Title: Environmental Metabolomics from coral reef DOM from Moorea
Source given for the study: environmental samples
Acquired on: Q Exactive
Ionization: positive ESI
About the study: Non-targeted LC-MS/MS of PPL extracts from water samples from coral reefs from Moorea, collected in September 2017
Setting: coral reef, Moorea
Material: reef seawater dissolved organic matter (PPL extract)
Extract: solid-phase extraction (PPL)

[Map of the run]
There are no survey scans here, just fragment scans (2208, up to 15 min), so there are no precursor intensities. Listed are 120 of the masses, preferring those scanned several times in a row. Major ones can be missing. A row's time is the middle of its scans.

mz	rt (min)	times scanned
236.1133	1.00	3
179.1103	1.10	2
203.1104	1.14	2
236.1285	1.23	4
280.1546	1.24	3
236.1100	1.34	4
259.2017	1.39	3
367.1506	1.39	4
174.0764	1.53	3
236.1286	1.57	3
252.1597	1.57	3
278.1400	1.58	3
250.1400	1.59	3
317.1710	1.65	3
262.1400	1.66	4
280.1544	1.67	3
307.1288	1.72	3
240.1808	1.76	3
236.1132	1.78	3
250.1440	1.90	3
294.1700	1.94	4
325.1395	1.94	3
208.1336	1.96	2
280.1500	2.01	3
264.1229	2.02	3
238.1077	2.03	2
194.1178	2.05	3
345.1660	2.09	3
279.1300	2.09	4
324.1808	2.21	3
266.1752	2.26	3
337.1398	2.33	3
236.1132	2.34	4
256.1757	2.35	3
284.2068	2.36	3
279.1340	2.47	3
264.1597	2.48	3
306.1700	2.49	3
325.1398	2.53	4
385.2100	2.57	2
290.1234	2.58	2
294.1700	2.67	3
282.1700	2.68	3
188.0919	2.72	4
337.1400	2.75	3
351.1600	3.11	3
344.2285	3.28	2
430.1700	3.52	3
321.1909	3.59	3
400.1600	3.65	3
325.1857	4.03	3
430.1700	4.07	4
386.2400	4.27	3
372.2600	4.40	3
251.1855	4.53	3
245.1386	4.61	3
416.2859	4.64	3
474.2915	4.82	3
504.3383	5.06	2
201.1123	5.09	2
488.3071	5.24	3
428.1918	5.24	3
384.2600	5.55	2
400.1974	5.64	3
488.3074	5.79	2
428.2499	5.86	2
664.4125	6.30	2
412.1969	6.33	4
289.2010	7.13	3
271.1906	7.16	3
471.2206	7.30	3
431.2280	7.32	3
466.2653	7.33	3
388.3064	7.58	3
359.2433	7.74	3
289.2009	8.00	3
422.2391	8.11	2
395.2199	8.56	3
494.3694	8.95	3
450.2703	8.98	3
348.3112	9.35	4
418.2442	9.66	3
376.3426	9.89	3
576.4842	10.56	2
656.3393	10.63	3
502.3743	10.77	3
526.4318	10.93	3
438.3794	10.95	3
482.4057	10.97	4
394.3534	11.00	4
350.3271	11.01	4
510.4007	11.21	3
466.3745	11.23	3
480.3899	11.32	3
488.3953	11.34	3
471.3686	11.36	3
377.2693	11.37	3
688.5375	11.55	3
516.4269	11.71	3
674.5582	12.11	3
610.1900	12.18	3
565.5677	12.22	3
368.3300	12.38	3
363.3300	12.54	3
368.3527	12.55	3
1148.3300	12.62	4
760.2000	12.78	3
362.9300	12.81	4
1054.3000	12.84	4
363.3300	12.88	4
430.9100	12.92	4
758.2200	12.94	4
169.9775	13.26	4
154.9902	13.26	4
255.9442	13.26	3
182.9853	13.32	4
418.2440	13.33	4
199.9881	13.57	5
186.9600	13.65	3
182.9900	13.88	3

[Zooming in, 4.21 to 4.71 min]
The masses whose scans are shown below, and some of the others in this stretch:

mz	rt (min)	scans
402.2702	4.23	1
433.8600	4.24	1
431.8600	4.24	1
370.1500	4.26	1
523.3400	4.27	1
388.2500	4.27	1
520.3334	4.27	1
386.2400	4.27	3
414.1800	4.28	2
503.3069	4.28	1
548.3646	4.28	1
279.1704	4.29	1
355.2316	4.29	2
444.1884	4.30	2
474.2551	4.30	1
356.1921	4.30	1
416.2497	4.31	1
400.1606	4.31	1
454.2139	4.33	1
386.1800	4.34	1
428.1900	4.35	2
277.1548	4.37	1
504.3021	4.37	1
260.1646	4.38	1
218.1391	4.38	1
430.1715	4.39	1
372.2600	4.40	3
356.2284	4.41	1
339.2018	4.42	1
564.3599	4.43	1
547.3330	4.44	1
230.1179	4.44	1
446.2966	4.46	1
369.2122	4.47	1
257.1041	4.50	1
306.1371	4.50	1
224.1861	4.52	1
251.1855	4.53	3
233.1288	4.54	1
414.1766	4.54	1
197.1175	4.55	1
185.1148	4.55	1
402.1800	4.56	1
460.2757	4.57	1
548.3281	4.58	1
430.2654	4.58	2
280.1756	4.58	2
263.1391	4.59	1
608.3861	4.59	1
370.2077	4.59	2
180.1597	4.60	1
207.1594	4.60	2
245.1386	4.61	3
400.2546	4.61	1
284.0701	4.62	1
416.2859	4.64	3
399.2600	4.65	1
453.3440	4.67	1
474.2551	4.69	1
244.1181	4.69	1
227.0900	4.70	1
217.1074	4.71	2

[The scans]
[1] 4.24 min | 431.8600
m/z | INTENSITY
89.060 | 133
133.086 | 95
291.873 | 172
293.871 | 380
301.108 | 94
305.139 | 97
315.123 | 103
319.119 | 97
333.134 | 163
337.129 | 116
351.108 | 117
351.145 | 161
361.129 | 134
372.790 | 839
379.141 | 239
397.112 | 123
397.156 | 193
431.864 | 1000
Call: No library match. No confident formula. By mass alone: 133.086 C6H13O3+, 89.060 C4H9O2+. Often a marker: 89.060 (polyethylene glycol unit); isomers are possible.

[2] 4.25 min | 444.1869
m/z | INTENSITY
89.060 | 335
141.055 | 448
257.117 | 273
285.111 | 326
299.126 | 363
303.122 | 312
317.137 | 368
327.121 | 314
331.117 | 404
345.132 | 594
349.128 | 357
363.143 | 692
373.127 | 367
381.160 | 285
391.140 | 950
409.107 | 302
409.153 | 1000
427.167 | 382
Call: Likely formula C20H26O10 ([M+NH4]+, ion C20H30NO10+).

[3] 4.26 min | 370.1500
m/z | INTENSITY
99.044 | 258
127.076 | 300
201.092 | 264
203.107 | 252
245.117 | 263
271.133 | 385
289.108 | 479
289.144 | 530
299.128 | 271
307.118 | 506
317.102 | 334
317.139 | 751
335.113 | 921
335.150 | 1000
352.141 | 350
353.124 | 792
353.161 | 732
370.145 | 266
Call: Composition C17H24NO8+; not identified further. (p = 0.99).
Peaks:
m/z 353.124 C17H21O8+ (NH3 lost)
m/z 335.113 C17H19O7+ (H2O + NH3 lost)
m/z 317.102 C17H17O6+ (2 H2O + NH3 lost)
m/z 307.118 C16H19O6+ (CH5NO2 lost)
m/z 289.108 C16H17O5+
m/z 245.117 C15H17O3+
m/z 203.107 C13H15O2+
m/z 201.092 C13H13O2+
m/z 127.076 C7H11O2+
m/z 99.044 C5H7O2+

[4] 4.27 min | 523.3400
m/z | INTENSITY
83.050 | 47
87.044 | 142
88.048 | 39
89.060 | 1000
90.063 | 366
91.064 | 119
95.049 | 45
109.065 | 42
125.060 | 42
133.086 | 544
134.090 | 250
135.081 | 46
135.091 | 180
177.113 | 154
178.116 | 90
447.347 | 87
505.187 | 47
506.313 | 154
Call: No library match. No confident formula. Losses from the precursor: NH3 to 506.313. By mass alone: 133.086 C6H13O3+, 89.060 C4H9O2+, 87.044 C4H7O2+. Often a marker: 133.086 (polyethylene glycol unit), 89.060 (polyethylene glycol unit); isomers are possible.

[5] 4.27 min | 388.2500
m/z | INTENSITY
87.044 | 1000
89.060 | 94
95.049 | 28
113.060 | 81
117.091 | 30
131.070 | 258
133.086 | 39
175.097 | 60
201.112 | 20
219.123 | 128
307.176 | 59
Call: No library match. No confident formula. By mass alone: 131.070 C6H11O3+, 113.060 C6H9O2+, 89.060 C4H9O2+, 87.044 C4H7O2+.

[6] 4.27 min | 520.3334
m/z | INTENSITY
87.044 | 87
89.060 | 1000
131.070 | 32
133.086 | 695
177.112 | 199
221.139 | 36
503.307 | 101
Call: Level 2: undecaethylene glycol | C22H46O12 | [M+NH4]+ | OCCOCCOCCOCCOCCOCCOCCOCCOCCOCCOCCO.
Peaks:
m/z 503.307 C22H47O12+ (NH3 lost)
m/z 221.139 C10H21O5+ from *CCOCCOCCOCCOCCO
m/z 177.112 C8H17O4+ from *CCOCCOCCOCCO
m/z 133.086 C6H13O3+ from *CCOCCOCCO
m/z 131.070 C6H11O3+
m/z 89.060 C4H9O2+ from *CCOCCO
m/z 87.044 C4H7O2+

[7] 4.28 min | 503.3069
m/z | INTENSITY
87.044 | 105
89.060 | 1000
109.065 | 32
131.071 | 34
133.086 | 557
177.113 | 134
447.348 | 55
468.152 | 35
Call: Comes out with scan 6, and together they fit one molecule, C22H46O12, as [M+NH4]+ there and [M+H]+ here. Tentative: undecaethylene glycol (C22H46O12, [M+H]+), OCCOCCOCCOCCOCCOCCOCCOCCOCCOCCOCCO, or a close isomer.
Peaks:
m/z 177.113 C8H17O4+
m/z 133.086 C6H13O3+
m/z 131.071 C6H11O3+
m/z 89.060 C4H9O2+
m/z 87.044 C4H7O2+

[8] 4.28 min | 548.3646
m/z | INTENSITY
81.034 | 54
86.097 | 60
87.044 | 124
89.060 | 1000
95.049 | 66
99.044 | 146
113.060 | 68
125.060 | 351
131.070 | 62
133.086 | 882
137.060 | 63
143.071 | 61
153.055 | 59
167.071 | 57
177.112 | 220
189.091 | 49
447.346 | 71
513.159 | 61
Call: Likely formula C24H50O12 ([M+NH4]+, ion C24H54NO12+). (p = 0.85).
Peaks:
m/z 189.091 C12H13O2+
m/z 177.112 C8H17O4+
m/z 167.071 C9H11O3+
m/z 153.055 C8H9O3+
m/z 143.071 C7H11O3+
m/z 137.060 C8H9O2+
m/z 133.086 C6H13O3+
m/z 131.070 C6H11O3+
m/z 125.060 C7H9O2+
m/z 113.060 C6H9O2+
m/z 99.044 C5H7O2+
m/z 95.049 C6H7O+
m/z 89.060 C4H9O2+
m/z 87.044 C4H7O2+
m/z 81.034 C5H5O+
Structure candidates for C24H50O12 [M+NH4]+, most likely first:
CCOCCOCCOCCOCCOCCOCCOCCOCCOCCOCCOCCO (in silico): 13%
not listed: 87%

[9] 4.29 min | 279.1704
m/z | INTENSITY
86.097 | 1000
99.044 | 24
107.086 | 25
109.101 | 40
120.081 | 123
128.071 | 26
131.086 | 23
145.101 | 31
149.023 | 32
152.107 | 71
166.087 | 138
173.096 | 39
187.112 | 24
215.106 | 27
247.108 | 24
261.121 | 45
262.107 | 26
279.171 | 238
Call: Tentatively H-Leu-Phe-OH, CC(C)CC(N)C(=O)NC(Cc1ccccc1)C(=O)O or a related isomer (C15H22N2O3, [M+H]+). (p = 0.58).
Peaks:
m/z 279.171 C15H23N2O3+ precursor
m/z 166.087 C9H12NO2+
m/z 152.107 C9H14NO+
m/z 120.081 C8H10N+
m/z 86.097 C5H12N+
Structure candidates for C15H22N2O3 [M+H]+, most likely first:
H-Leu-Phe-OH, CC(C)CC(N)C(=O)NC(Cc1ccccc1)C(=O)O: 22%
H-Ile-Phe, CCC(C)C(N)C(=O)NC(Cc1ccccc1)C(=O)O: 7%
not listed: 71%

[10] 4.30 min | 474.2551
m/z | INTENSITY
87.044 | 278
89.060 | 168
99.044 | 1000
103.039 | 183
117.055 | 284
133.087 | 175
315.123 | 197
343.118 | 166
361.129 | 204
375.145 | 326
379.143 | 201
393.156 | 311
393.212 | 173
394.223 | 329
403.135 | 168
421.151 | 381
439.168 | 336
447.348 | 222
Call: Ion formula probably C19H40NO12+. Much of the strong signal is not assigned to this ion.

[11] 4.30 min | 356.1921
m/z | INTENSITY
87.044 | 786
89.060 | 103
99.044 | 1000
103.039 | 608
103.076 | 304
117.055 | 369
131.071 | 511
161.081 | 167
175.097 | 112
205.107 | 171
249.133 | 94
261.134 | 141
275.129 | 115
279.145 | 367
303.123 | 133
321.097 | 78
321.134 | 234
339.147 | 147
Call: Tentatively O=C(O)CCOCCOCCOCCOCCOCCC(=O)O or a related isomer (C14H26O9, [M+NH4]+). (p = 0.50).
Peaks:
m/z 279.145 C12H23O7+ (C2H7NO2 lost)
m/z 261.134 C12H21O6+
m/z 249.133 C11H21O6+
m/z 205.107 C9H17O5+
m/z 175.097 C8H15O4+
m/z 161.081 C7H13O4+
m/z 131.071 C6H11O3+
m/z 117.055 C5H9O3+
m/z 103.076 C5H11O2+
m/z 103.039 C4H7O3+
m/z 99.044 C5H7O2+
m/z 89.060 C4H9O2+
m/z 87.044 C4H7O2+
Structure candidates for C14H26O9 [M+NH4]+, most likely first:
O=C(O)CCOCCOCCOCCOCCOCCC(=O)O: 11%
not listed: 89%

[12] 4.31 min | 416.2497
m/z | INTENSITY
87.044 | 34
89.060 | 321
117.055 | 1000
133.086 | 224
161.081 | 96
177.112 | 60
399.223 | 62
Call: Tentatively COC(=O)COCCOCCOCCOCCOCCOCCOCCO or a related isomer (C17H34O10, [M+NH4]+). (p = 0.52). Likely class: Carboxylic acids and derivatives.
Peaks:
m/z 399.223 C17H35O10+ (NH3 lost)
m/z 177.112 C8H17O4+
m/z 161.081 C7H13O4+
m/z 133.086 C6H13O3+
m/z 117.055 C5H9O3+
m/z 89.060 C4H9O2+
Structure candidates for C17H34O10 [M+NH4]+, most likely first:
COC(=O)COCCOCCOCCOCCOCCOCCOCCO: 38%
not listed: 62%

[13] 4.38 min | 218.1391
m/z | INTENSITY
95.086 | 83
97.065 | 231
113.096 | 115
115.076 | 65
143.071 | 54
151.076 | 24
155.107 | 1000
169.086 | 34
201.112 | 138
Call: Composition C10H20NO4+; not identified further. (p = 1.00).
Peaks:
m/z 201.112 C10H17O4+ (NH3 lost)
m/z 155.107 C9H15O2+ (CH5NO2 lost)
m/z 143.071 C7H11O3+ (C3H9NO lost)
m/z 115.076 C6H11O2+
m/z 113.096 C7H13O+
m/z 97.065 C6H9O+
m/z 95.086 C7H11+

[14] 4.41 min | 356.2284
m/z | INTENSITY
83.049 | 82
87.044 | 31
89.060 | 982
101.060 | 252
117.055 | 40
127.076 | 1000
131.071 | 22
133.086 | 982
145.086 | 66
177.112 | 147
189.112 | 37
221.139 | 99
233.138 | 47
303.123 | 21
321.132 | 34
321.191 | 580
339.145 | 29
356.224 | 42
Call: Likely formula C15H30O8 ([M+NH4]+, ion C15H34NO8+). (p = 0.99).
Peaks:
m/z 321.191 C15H29O7+ (H2O + NH3 lost)
m/z 221.139 C10H21O5+
m/z 177.112 C8H17O4+
m/z 145.086 C7H13O3+
m/z 133.086 C6H13O3+
m/z 127.076 C7H11O2+
m/z 101.060 C5H9O2+
m/z 89.060 C4H9O2+
m/z 83.049 C5H7O+

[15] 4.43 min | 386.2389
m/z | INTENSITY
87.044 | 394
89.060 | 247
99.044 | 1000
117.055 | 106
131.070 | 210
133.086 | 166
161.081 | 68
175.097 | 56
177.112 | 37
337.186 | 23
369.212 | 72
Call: Likely formula C16H32O9 ([M+NH4]+, ion C16H36NO9+). (p = 1.00).
Peaks:
m/z 369.212 C16H33O9+ (NH3 lost)
m/z 175.097 C8H15O4+
m/z 161.081 C7H13O4+
m/z 133.086 C6H13O3+
m/z 131.070 C6H11O3+
m/z 117.055 C5H9O3+
m/z 99.044 C5H7O2+
m/z 89.060 C4H9O2+
m/z 87.044 C4H7O2+
Structure candidates for C16H32O9 [M+NH4]+, most likely first:
COC(=O)CCOCCOCCOCCOCCOCCOCCO: 27%
not listed: 73%

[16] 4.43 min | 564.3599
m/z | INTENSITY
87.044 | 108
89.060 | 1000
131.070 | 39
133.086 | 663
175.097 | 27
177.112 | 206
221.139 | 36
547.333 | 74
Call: [M+NH4]+, C24H50O13, OCCOCCOCCOCCOCCOCCOCCOCCOCCOCCOCCOCCO, dodecaethylene glycol [level 2]. Compound class: Organooxygen compounds.
Peaks:
m/z 547.333 C24H51O13+ (NH3 lost)
m/z 221.139 C10H21O5+ from *CCOCCOCCOCCOCCO
m/z 177.112 C8H17O4+ from *CCOCCOCCOCCO
m/z 175.097 C8H15O4+
m/z 133.086 C6H13O3+ from *CCOCCOCCO
m/z 131.070 C6H11O3+
m/z 89.060 C4H9O2+ from *CCOCCO
m/z 87.044 C4H7O2+

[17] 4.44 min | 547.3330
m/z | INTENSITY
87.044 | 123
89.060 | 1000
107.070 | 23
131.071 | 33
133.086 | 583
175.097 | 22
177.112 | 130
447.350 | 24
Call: Appears at about the same time as scan 16, and the two masses fit one molecule, C24H50O13, as [M+NH4]+ there and [M+H]+ here. Likely dodecaethylene glycol, OCCOCCOCCOCCOCCOCCOCCOCCOCCOCCOCCOCCO (C24H50O13, [M+H]+). (p = 0.84). Likely class: Organooxygen compounds.
Peaks:
m/z 177.112 C8H17O4+ from *CCOCCOCCOCCO
m/z 133.086 C6H13O3+ from *CCOCCOCCO
m/z 89.060 C4H9O2+ from *CCOCCO
m/z 87.044 C4H7O2+
Structure candidates for C24H50O13 [M+H]+, most likely first:
dodecaethylene glycol, OCCOCCOCCOCCOCCOCCOCCOCCOCCOCCOCCOCCO: 84%
not listed: 16%

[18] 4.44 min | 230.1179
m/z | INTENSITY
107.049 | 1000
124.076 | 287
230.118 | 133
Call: Composition C14H16NO2+; not identified further. (p = 1.00).
Peaks:
m/z 230.118 C14H16NO2+ precursor
m/z 124.076 C7H10NO+
m/z 107.049 C7H7O+

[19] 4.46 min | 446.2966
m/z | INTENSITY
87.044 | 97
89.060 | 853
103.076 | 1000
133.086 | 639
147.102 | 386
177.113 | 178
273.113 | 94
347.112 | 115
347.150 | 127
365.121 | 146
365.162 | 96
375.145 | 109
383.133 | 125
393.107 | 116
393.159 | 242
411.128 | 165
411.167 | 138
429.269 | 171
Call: Likely formula C19H40O10 ([M+NH4]+, ion C19H44NO10+). (p = 0.98). Likely class: Organooxygen compounds.
Peaks:
m/z 429.269 C19H41O10+ (NH3 lost)
m/z 177.113 C8H17O4+
m/z 147.102 C7H15O3+
m/z 133.086 C6H13O3+
m/z 103.076 C5H11O2+
m/z 89.060 C4H9O2+
m/z 87.044 C4H7O2+
Structure candidates for C19H40O10 [M+NH4]+, most likely first:
nonaethylene glycol monomethyl ether, COCCOCCOCCOCCOCCOCCOCCOCCOCCO: 25%
not listed: 75%

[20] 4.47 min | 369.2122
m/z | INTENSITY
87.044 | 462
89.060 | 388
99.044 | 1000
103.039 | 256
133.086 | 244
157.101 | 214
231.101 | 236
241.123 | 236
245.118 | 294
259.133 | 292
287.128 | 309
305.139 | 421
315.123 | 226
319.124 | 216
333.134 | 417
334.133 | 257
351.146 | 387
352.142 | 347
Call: Likely formula C16H32O9 ([M+H]+, ion C16H33O9+). (p = 0.92).
Peaks:
m/z 157.101 C12H13+
m/z 133.086 C6H13O3+
m/z 103.039 C4H7O3+
m/z 99.044 C5H7O2+
m/z 89.060 C4H9O2+
m/z 87.044 C4H7O2+
Structure candidates for C16H32O9 [M+H]+, most likely first:
COC(=O)CCOCCOCCOCCOCCOCCOCCO: 27%
not listed: 73%

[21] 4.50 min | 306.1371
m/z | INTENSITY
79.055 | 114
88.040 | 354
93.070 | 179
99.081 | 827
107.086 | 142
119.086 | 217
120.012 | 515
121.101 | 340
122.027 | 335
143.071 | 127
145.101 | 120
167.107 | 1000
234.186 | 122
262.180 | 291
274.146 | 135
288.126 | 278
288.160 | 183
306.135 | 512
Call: Likely formula C13H23NO5S ([M+H]+, ion C13H24NO5S+). (p = 0.83).
Peaks:
m/z 306.135 C13H24NO5S+ precursor
m/z 167.107 C10H15O2+
m/z 145.101 C11H13+
m/z 143.071 C7H11O3+
m/z 122.027 C3H8NO2S+
m/z 121.101 C9H13+
m/z 120.012 C3H6NO2S+
m/z 119.086 C9H11+
m/z 107.086 C8H11+
m/z 99.081 C6H11O+
m/z 93.070 C7H9+
m/z 88.040 C3H6NO2+
m/z 79.055 C6H7+

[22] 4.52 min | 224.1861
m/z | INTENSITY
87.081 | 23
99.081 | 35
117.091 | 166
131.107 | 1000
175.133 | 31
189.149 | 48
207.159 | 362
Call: Likely formula C10H22O4 ([M+NH4]+, ion C10H26NO4+). (p = 0.99). Likely class: Organooxygen compounds.
Peaks:
m/z 207.159 C10H23O4+ (NH3 lost)
m/z 189.149 C10H21O3+ (H2O + NH3 lost)
m/z 131.107 C7H15O2+
m/z 117.091 C6H13O2+
Structure candidates for C10H22O4 [M+NH4]+, most likely first:
COCC(C)OCC(C)OCC(C)O: 8%
3-[3-(3-methoxypropoxy)propoxy]propan-1-ol, COCCCOCCCOCCCO: 7%
1-[1-(2-methoxypropoxy)propan-2-yloxy]propan-2-ol, COC(C)COCC(C)OCC(C)O: 7%
1-[2-(2-methoxypropoxy)propoxy]propan-2-ol, COC(C)COC(C)COCC(C)O: 3%
not listed: 75%

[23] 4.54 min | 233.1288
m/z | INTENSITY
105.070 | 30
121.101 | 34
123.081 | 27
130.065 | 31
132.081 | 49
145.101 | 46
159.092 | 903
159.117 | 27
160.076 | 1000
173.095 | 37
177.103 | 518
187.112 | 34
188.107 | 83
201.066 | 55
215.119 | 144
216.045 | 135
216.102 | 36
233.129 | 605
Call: Likely formula C13H16N2O2 ([M+H]+, ion C13H17N2O2+). (p = 0.96). Likely class: Indoles and derivatives.
Peaks:
m/z 233.129 C13H17N2O2+ precursor
m/z 188.107 C12H14NO+ (CH3NO lost)
m/z 177.103 C10H13N2O+ (C3H4O lost)
m/z 160.076 C10H10NO+ (C3H7NO lost)
m/z 159.092 C10H11N2+ (C3H6O2 lost)
m/z 145.101 C11H13+ (C2H4N2O2 lost)
m/z 132.081 C9H10N+
Structure candidates for C13H16N2O2 [M+H]+, most likely first:
C3:0 Serotonin, CCC(=O)NCCc1c[nH]c2ccc(O)cc12 (in silico): 10%
not listed: 90%

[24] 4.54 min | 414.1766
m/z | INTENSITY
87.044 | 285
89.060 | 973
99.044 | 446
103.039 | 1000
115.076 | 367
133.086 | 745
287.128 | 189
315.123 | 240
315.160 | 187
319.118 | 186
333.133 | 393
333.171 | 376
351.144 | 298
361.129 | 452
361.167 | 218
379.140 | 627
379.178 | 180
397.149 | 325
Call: Likely formula C19H24O9 ([M+NH4]+, ion C19H28NO9+). (p = 0.95).
Peaks:
m/z 397.149 C19H25O9+ (NH3 lost)
m/z 379.140 C19H23O8+ (H2O + NH3 lost)
m/z 361.129 C19H21O7+ (2 H2O + NH3 lost)
m/z 351.144 C18H23O7+ (CH5NO2 lost)
m/z 333.133 C18H21O6+
m/z 319.118 C17H19O6+
m/z 315.123 C18H19O5+
m/z 287.128 C17H19O4+
m/z 133.086 C6H13O3+
m/z 115.076 C6H11O2+
m/z 103.039 C4H7O3+
m/z 99.044 C5H7O2+
m/z 89.060 C4H9O2+
m/z 87.044 C4H7O2+

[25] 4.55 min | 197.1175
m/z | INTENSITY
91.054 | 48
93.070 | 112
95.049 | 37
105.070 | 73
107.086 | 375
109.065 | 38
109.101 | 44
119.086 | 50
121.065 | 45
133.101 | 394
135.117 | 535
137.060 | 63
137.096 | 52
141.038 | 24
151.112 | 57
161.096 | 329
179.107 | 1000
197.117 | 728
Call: Level 2: Loliolide | C11H16O3 | [M+H]+ | CC1(C)CC(O)CC2(C)OC(=O)C=C12. Class: Organoheterocyclic compounds / Benzofurans.
Peaks:
m/z 197.117 C11H17O3+ precursor
m/z 179.107 C11H15O2+ (H2O lost)
m/z 161.096 C11H13O+ (2 H2O lost)
m/z 151.112 C10H15O+ (CH2O2 lost)
m/z 137.096 C9H13O+ (C2H4O2 lost)
m/z 137.060 C8H9O2+ (C3H8O lost)
m/z 135.117 C10H15+ (CH2O3 lost)
m/z 133.101 C10H13+ (CH2O2 + H2O lost)
m/z 121.065 C8H9O+ (C3H8O2 lost)
m/z 119.086 C9H11+ (C2H6O3 lost)
m/z 109.101 C8H13+ (C3H4O3 lost)
m/z 109.065 C7H9O+ (C4H8O2 lost)
m/z 107.086 C8H11+ (C3H6O3 lost)
m/z 105.070 C8H9+ (C3H8O3 lost)
m/z 95.049 C6H7O+
m/z 93.070 C7H9+
m/z 91.054 C7H7+

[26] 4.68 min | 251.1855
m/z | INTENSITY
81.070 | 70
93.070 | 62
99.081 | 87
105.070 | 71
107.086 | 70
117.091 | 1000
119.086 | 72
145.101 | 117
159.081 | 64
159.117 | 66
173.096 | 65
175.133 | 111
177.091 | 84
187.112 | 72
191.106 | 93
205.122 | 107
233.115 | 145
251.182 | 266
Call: Likely formula C12H26O5 ([M+H]+, ion C12H27O5+). (p = 0.99). Likely class: Organooxygen compounds.
Peaks:
m/z 175.133 C9H19O3+ (C3H8O2 lost)
m/z 119.086 C9H11+
m/z 117.091 C6H13O2+
m/z 107.086 C8H11+
m/z 105.070 C8H9+
m/z 99.081 C6H11O+
m/z 93.070 C7H9+
m/z 81.070 C6H9+

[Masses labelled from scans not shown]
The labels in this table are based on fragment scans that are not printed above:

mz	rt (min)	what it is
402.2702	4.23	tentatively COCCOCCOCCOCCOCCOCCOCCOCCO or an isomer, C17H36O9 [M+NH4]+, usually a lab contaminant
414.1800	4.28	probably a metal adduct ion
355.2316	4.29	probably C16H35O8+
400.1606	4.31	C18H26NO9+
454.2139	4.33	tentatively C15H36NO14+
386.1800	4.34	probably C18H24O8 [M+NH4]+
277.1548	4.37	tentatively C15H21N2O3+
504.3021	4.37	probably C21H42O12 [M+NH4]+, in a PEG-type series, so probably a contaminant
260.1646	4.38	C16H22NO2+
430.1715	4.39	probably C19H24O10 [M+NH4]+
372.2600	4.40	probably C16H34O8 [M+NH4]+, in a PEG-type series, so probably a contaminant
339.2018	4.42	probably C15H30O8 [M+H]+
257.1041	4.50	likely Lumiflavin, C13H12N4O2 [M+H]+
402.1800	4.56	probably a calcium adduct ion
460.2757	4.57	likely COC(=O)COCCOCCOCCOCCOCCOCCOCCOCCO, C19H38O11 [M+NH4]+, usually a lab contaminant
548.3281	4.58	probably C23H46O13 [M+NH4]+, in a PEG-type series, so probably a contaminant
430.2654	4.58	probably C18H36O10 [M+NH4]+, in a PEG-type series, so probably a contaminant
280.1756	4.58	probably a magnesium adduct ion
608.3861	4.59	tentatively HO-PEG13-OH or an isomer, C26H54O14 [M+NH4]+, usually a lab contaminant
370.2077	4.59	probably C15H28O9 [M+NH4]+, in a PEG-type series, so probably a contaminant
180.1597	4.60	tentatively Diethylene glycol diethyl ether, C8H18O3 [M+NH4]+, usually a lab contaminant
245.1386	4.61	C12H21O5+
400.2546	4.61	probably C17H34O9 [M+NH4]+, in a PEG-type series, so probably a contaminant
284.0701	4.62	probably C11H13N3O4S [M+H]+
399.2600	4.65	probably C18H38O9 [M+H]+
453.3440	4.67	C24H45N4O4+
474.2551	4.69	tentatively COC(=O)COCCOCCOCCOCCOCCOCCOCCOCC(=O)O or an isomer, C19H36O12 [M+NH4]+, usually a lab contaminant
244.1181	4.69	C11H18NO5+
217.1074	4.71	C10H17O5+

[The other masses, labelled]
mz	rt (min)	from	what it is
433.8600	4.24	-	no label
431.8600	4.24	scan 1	no label
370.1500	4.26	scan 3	C17H24NO8+
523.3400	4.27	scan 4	no label
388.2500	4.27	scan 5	no label
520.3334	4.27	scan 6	putatively undecaethylene glycol, C22H46O12 [M+NH4]+, usually a lab contaminant
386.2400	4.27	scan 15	probably C16H32O9 [M+NH4]+, in a PEG-type series, so probably a contaminant
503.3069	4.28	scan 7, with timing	probably [M+H]+ of the molecule that gives 520.3334 (putatively undecaethylene glycol), usually a lab contaminant
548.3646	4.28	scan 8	probably C24H50O12 [M+NH4]+, in a PEG-type series, so probably a contaminant
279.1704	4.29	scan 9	tentatively H-Leu-Phe-OH or an isomer, C15H22N2O3 [M+H]+
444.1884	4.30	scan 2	probably C20H26O10 [M+NH4]+
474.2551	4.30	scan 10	tentatively C19H40NO12+ (the spectrum may be mixed)
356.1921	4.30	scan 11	tentatively O=C(O)CCOCCOCCOCCOCCOCCC(=O)O or an isomer, C14H26O9 [M+NH4]+, usually a lab contaminant
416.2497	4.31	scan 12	tentatively COC(=O)COCCOCCOCCOCCOCCOCCOCCO or an isomer, C17H34O10 [M+NH4]+, usually a lab contaminant
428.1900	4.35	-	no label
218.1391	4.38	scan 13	C10H20NO4+
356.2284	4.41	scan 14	probably C15H30O8 [M+NH4]+, in a PEG-type series, so probably a contaminant
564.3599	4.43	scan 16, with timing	probably [M+NH4]+ of the molecule that gives 547.3330 (likely dodecaethylene glycol), usually a lab contaminant
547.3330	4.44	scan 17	likely dodecaethylene glycol, C24H50O13 [M+H]+, usually a lab contaminant
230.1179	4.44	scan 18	C14H16NO2+
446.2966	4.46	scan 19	probably C19H40O10 [M+NH4]+, in a PEG-type series, so probably a contaminant
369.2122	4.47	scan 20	probably C16H32O9 [M+H]+
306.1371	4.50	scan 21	probably C13H23NO5S [M+H]+
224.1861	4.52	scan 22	probably C10H22O4 [M+NH4]+
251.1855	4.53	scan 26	probably C12H26O5 [M+H]+
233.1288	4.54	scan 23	probably C13H16N2O2 [M+H]+
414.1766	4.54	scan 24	probably C19H24O9 [M+NH4]+
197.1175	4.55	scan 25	putatively Loliolide, C11H16O3 [M+H]+
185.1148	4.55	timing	probably [M+Na]+ of the molecule that gives 180.1597 (tentatively Diethylene glycol diethyl ether), usually a lab contaminant
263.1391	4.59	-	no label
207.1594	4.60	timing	probably [M+H]+ of the molecule that gives 224.1861 (C10H22O4)
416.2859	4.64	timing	probably [M+NH4]+ of the molecule that gives 399.2600 (C18H38O9)
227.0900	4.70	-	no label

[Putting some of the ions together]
- At 4.27 min, 2 masses probably come from one molecule, putatively undecaethylene glycol (C22H46O12), usually a lab contaminant: 520.3334 [M+NH4]+ and 503.3069 [M+H]+.
- At 4.44 min, 2 masses probably come from one molecule, likely dodecaethylene glycol (C24H50O13), usually a lab contaminant: 547.3330 [M+H]+ and 564.3599 [M+NH4]+.
- At 4.52 min, 2 masses probably come from one molecule, C10H22O4: 224.1861 [M+NH4]+ and 207.1594 [M+H]+.
- At 4.60 min, 2 masses probably come from one molecule, tentatively Diethylene glycol diethyl ether (C8H18O3), usually a lab contaminant: 180.1597 [M+NH4]+ and 185.1148 [M+Na]+.
- At 4.65 min, 2 masses probably come from one molecule, C18H38O9: 399.2600 [M+H]+ and 416.2859 [M+NH4]+.